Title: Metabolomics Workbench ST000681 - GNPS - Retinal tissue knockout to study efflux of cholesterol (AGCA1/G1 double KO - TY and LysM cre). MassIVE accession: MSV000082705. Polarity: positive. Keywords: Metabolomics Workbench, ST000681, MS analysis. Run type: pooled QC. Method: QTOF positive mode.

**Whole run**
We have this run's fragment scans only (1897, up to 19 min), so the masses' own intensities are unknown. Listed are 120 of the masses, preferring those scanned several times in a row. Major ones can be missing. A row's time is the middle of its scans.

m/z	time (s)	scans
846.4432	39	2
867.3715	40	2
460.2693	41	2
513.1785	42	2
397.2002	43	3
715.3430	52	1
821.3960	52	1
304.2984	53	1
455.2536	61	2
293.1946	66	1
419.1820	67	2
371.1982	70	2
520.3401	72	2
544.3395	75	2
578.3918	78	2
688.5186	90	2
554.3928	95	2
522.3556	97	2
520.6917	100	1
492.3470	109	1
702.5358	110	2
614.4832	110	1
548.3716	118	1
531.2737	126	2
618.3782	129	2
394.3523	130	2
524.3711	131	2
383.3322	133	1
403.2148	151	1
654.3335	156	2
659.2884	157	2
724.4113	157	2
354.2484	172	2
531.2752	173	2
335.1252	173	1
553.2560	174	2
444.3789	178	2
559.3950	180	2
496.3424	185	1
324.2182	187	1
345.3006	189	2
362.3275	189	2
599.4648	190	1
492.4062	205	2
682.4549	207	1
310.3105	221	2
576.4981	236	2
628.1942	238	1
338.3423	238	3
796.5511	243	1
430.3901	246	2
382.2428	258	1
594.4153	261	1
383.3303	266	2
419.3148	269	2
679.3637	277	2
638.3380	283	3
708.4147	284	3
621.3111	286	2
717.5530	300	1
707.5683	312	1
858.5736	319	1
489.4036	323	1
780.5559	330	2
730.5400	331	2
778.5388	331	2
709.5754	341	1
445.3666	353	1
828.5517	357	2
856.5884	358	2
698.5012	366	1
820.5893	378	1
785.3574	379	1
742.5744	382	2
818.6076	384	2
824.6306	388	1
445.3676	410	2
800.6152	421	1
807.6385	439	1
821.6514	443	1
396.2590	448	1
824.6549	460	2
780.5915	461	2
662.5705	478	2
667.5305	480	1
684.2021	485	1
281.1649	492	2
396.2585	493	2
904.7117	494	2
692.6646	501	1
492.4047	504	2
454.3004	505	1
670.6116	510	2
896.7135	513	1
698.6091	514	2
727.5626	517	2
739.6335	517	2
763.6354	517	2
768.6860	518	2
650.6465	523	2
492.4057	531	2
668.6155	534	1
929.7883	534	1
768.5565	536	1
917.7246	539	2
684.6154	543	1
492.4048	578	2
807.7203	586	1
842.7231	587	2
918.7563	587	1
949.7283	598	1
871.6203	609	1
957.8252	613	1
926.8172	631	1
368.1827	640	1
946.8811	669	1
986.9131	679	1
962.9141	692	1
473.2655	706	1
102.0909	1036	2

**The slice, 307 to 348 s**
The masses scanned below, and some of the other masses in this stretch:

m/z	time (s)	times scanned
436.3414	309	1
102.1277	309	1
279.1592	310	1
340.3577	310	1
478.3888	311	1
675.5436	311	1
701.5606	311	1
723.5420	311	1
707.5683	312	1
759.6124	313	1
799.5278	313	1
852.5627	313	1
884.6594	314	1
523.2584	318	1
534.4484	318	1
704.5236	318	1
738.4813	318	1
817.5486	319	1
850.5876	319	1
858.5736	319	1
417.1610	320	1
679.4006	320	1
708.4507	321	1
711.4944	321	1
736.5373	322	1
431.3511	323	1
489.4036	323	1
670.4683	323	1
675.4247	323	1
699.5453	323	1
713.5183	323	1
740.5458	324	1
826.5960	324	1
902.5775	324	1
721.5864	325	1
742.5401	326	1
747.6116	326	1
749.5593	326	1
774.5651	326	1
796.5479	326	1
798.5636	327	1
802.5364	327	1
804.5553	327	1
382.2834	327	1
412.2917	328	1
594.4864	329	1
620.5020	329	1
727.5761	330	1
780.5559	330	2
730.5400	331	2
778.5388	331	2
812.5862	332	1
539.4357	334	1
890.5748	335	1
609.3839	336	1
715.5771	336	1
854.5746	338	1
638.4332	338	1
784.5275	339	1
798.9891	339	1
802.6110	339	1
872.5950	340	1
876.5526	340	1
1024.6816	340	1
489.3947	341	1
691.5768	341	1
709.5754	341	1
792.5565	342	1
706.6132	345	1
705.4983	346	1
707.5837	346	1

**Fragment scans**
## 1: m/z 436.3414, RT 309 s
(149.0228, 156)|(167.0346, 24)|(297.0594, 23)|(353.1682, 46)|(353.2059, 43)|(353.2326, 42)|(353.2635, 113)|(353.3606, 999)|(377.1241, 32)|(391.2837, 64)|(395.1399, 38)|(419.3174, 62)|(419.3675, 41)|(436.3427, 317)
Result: Fragment formulas: 419.3174 C26H43O4+, 391.2837 C24H39O4+, 149.0228 C8H5O3+. Ion formula probably C26H46NO4+. Some main peaks are unassigned, so the spectrum may be mixed.

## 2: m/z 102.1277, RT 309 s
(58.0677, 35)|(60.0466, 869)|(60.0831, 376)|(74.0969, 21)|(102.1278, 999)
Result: Ion formula probably C6H16N+.

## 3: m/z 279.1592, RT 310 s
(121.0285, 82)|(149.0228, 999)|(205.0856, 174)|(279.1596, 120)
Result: Fragments: 205.0856 C12H13O3+, 149.0228 C8H5O3+, 121.0285 C7H5O2+. [M+H]+ of C16H22O4; a weak lead is Dibutyl phthalate, CCCCOC(=O)c1ccccc1C(=O)OCCCC or something close to it. Class: Benzene and substituted derivatives.

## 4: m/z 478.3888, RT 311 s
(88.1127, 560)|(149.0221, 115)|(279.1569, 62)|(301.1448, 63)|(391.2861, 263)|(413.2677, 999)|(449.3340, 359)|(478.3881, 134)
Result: Ion formula probably C29H52NO4+. This spectrum alone may not be enough to confirm it. Some main peaks are unassigned, so the spectrum may be mixed.

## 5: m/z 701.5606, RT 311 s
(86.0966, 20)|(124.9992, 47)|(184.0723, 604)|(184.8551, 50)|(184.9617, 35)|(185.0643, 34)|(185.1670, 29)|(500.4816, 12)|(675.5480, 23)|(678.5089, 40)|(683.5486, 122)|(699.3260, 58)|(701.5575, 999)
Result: Fragments: 683.5486 C39H76N2O5P+, 184.0723 C5H15NO4P+. sphingomyelin; SM 34:2;O2; C39H77N2O6P; [M+H]+.

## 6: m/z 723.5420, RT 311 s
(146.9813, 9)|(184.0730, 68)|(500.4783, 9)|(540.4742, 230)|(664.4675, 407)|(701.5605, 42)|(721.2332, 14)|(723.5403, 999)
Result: Appears at about the same time as scan 5, and together they fit one molecule, C39H77N2O6P, as [M+H]+ there and [M+Na]+ here. That would make the ion C39H77N2NaO6P+.

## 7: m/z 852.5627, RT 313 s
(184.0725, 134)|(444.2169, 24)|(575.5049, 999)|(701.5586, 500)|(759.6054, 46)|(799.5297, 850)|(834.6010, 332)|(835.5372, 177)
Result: Assigned product ions: 799.5297 C40H80O13P+, 701.5586 C40H77O9+, 184.0725 C5H15NO4P+. Ion formula C43H83NO13P+; adduct and structure open. Class: Glycerophospholipids.

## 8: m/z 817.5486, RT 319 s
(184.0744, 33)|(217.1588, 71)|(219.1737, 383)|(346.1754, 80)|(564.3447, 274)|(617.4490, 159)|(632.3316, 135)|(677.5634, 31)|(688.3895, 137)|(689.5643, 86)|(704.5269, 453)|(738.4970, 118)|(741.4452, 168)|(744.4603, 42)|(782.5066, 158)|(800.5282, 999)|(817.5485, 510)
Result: Ion formula probably C48H73N4O7+. Class: Benzene and substituted derivatives. A better scan would help confirm this.

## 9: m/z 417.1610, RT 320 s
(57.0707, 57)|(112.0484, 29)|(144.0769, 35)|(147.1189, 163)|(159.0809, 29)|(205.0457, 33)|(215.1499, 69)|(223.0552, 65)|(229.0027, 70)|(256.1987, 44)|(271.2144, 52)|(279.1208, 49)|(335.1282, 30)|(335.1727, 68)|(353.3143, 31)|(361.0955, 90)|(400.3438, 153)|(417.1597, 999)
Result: By mass alone: 57.0707 C4H9+.

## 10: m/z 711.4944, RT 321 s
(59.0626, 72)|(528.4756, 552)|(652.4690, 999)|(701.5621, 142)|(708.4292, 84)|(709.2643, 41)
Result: Ion formula probably C42H67N2O7+. Another ion of the same compound would help confirm this.

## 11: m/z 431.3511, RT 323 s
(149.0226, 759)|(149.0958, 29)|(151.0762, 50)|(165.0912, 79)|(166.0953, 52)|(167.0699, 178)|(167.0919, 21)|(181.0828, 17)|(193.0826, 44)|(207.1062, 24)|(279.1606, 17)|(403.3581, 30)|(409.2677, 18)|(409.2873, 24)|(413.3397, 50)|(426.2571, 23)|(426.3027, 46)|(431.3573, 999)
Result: Candidate ion formulas, none certain: C28H47O3+ 0.91.

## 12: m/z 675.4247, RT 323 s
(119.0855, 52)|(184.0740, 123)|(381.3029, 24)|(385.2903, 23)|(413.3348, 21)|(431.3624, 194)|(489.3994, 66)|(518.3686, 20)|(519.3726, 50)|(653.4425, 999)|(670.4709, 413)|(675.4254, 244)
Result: Ion formula probably C40H60NaO7+. Another ion of the same compound would help confirm this. Some main peaks are unassigned, so the spectrum may be mixed.

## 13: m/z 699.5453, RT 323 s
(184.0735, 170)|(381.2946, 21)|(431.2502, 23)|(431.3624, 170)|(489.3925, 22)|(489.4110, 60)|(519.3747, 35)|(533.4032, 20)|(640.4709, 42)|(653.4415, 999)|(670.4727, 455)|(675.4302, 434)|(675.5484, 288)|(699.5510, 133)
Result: Ion formula probably C37H77N2NaO6P+. Another ion of the same compound would help confirm this. Some main peaks are unassigned, so the spectrum may be mixed.

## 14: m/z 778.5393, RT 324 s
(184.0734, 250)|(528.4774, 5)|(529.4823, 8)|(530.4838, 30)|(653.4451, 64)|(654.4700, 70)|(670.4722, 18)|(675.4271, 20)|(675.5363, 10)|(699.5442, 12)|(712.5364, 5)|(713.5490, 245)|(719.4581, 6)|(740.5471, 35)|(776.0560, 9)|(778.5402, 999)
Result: Ion C44H77NO8P+, likely [M+H]+ of C44H76NO8P; structure open.

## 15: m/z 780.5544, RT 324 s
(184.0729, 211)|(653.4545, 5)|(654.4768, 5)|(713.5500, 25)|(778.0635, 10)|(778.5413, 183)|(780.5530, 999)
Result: phosphatidylcholine; PC 36:5; C44H78NO8P; [M+H]+. Only the total of carbons and double bonds is known.

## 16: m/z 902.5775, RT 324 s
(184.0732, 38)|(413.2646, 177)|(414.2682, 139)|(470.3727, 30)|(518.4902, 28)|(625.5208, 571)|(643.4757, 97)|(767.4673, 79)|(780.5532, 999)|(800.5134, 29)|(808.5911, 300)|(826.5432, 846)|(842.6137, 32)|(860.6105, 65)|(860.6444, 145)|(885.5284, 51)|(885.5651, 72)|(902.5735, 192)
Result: Ion formula probably C47H85NO13P+.

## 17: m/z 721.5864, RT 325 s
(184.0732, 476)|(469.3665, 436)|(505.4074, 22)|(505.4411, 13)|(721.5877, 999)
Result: Ion formula probably C39H82N2O7P+.

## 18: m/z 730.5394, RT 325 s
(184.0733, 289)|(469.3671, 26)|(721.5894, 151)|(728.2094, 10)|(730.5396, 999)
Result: Ion C40H77NO8P+, likely [M+H]+ of C40H76NO8P; structure open. Class: Glycerophospholipids.

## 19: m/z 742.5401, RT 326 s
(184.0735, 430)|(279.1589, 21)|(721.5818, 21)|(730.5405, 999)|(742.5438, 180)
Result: Ion formula probably C41H77NO8P+.

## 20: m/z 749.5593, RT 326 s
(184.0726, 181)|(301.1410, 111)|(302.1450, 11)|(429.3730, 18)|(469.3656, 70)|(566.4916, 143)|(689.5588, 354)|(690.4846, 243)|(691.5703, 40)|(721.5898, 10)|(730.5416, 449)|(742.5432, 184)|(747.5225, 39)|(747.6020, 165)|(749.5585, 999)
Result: Likely the lipid SM 36:3;O2 (C41H79N2O6P, [M+Na]+).

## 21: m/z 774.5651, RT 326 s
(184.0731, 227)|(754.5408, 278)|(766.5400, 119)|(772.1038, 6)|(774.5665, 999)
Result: Ion formula probably C42H81NO9P+.

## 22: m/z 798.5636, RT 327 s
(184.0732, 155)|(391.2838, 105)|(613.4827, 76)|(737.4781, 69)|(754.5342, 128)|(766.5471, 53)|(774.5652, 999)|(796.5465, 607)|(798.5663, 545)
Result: Ion formula probably C44H81NO9P+. A better scan would help confirm this.

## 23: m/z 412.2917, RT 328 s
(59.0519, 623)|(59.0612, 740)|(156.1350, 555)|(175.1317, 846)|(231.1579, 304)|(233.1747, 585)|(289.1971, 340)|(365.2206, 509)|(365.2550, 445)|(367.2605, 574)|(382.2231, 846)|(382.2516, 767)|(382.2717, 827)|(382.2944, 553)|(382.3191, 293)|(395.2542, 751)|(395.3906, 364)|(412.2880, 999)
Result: By mass alone: 59.0612 C2H7N2+.

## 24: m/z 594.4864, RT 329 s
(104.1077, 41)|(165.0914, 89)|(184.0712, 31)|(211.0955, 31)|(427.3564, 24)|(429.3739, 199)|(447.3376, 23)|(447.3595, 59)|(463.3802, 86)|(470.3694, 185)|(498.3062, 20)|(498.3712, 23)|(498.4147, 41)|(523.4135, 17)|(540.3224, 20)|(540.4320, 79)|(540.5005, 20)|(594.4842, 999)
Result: By mass alone: 165.0914 C10H13O2+, 104.1077 C5H14NO+. Commonly read as 104.1077 (choline), though other structures fit.

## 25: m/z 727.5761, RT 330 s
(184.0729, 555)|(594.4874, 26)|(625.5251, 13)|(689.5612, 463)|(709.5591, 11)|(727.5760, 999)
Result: Elutes with scan 20, and together they fit one molecule, C41H79N2O6P, as [M+Na]+ there and [M+H]+ here. Assigned product ions: 689.5612 C38H78N2O6P+, 184.0729 C5H15NO4P+. Fragments are those of a sphingomyelin. Mass fits SM 36:3;O2, C41H79N2O6P, as [M+H]+. Sum composition; the individual chains are not resolved.

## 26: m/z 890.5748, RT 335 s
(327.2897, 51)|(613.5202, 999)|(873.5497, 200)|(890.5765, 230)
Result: Ion C46H85NO13P+, likely [M+NH4]+ of C46H81O13P; structure open. Class: Glycerophospholipids.

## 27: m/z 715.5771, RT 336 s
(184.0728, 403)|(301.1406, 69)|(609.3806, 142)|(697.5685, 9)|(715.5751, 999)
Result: Level 3: SM 35:2;O2 | C40H79N2O6P | [M+H]+.

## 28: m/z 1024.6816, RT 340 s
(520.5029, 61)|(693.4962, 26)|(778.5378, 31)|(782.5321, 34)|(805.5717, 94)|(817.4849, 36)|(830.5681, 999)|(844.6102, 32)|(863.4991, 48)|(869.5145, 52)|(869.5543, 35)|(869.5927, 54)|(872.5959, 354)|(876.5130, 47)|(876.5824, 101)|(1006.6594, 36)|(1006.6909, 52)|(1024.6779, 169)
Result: Ion formula probably C52H98NO18+. A better scan would help confirm this.

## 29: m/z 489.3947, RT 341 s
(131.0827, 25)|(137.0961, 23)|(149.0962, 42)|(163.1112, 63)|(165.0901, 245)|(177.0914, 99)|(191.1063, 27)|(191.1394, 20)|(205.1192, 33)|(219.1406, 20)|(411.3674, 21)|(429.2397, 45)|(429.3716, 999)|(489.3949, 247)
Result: Ion formula C31H53O4+; adduct and structure open.

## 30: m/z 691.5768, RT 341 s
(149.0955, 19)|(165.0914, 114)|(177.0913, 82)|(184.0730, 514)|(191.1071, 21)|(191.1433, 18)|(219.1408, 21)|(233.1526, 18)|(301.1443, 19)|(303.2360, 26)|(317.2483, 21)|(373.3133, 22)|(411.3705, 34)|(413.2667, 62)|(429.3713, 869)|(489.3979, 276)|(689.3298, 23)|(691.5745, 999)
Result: Assigned product ions: 184.0730 C5H15NO4P+, 165.0914 C10H13O2+. [M+H]+ of SM 33:0;O2, C38H79N2O6P (rule-based lipid annotation).

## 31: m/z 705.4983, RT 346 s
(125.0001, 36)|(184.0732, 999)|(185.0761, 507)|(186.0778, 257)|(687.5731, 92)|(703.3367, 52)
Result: Likely the lipid SM 35:7;O2 (C40H69N2O6P, [M+H]+).

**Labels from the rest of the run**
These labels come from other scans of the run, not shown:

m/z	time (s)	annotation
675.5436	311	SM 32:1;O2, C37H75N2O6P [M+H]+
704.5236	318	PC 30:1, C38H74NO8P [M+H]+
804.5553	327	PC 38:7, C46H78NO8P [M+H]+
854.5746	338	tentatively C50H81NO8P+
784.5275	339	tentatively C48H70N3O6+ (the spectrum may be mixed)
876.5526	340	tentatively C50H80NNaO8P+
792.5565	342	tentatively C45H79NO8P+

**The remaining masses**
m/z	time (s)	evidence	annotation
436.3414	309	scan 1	tentatively C26H46NO4+ (the spectrum may be mixed)
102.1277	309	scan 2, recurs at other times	tentatively C6H16N+ (perhaps background, or a peak's tail)
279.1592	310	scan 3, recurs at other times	tentatively Dibutyl phthalate or an isomer, C16H22O4 [M+H]+, usually a lab contaminant (perhaps background, or a peak's tail)
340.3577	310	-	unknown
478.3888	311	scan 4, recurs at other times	tentatively C29H52NO4+ (the spectrum may be mixed) (perhaps background, or a peak's tail)
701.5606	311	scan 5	SM 34:2;O2, C39H77N2O6P [M+H]+
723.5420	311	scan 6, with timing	probably [M+Na]+ of the molecule that gives 701.5606 (SM 34:2;O2)
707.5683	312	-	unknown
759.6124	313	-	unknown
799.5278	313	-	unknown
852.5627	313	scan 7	C43H83NO13P+
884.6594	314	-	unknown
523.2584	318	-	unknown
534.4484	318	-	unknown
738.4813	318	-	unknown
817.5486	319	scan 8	tentatively C48H73N4O7+
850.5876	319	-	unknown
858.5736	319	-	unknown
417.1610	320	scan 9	unknown
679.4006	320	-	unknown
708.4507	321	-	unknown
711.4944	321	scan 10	tentatively C42H67N2O7+
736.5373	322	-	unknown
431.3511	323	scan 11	unknown
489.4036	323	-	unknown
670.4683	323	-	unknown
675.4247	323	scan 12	tentatively C40H60NaO7+ (the spectrum may be mixed)
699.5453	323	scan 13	tentatively C37H77N2NaO6P+ (the spectrum may be mixed)
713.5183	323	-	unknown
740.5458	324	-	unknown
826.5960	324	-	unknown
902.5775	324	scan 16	tentatively C47H85NO13P+
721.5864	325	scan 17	tentatively C39H82N2O7P+
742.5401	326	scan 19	tentatively C41H77NO8P+
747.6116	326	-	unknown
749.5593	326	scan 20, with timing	probably [M+Na]+ of the molecule that gives 727.5761 (SM 36:3;O2)
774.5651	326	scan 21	tentatively C42H81NO9P+
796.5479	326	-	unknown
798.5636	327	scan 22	tentatively C44H81NO9P+
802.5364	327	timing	probably [M+Na]+ of the molecule that gives 780.5559 (PC 36:5)
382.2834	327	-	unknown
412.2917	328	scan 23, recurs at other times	unknown (perhaps background, or a peak's tail)
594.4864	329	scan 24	unknown
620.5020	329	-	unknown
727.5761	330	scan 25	SM 36:3;O2, C41H79N2O6P [M+H]+
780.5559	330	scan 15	PC 36:5, C44H78NO8P [M+H]+
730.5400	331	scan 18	probably C40H76NO8P [M+H]+
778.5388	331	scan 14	probably C44H76NO8P [M+H]+
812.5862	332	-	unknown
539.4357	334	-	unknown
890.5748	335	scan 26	probably C46H81O13P [M+NH4]+
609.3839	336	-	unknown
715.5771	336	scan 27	SM 35:2;O2, C40H79N2O6P [M+H]+
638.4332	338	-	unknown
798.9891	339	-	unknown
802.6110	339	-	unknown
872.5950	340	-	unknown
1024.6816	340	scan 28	tentatively C52H98NO18+
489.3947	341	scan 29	C31H53O4+
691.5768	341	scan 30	SM 33:0;O2, C38H79N2O6P [M+H]+
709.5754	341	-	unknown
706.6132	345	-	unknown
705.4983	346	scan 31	likely SM 35:7;O2, C40H69N2O6P [M+H]+
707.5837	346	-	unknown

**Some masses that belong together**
- At 311 s, 2 masses probably come from one molecule, SM 34:2;O2 (C39H77N2O6P): 701.5606 [M+H]+ and 723.5420 [M+Na]+.
- At 330 s, 2 masses probably come from one molecule, SM 36:3;O2 (C41H79N2O6P): 727.5761 [M+H]+ and 749.5593 [M+Na]+.
- At 330 s, 2 masses probably come from one molecule, PC 36:5 (C44H78NO8P): 780.5559 [M+H]+ and 802.5364 [M+Na]+.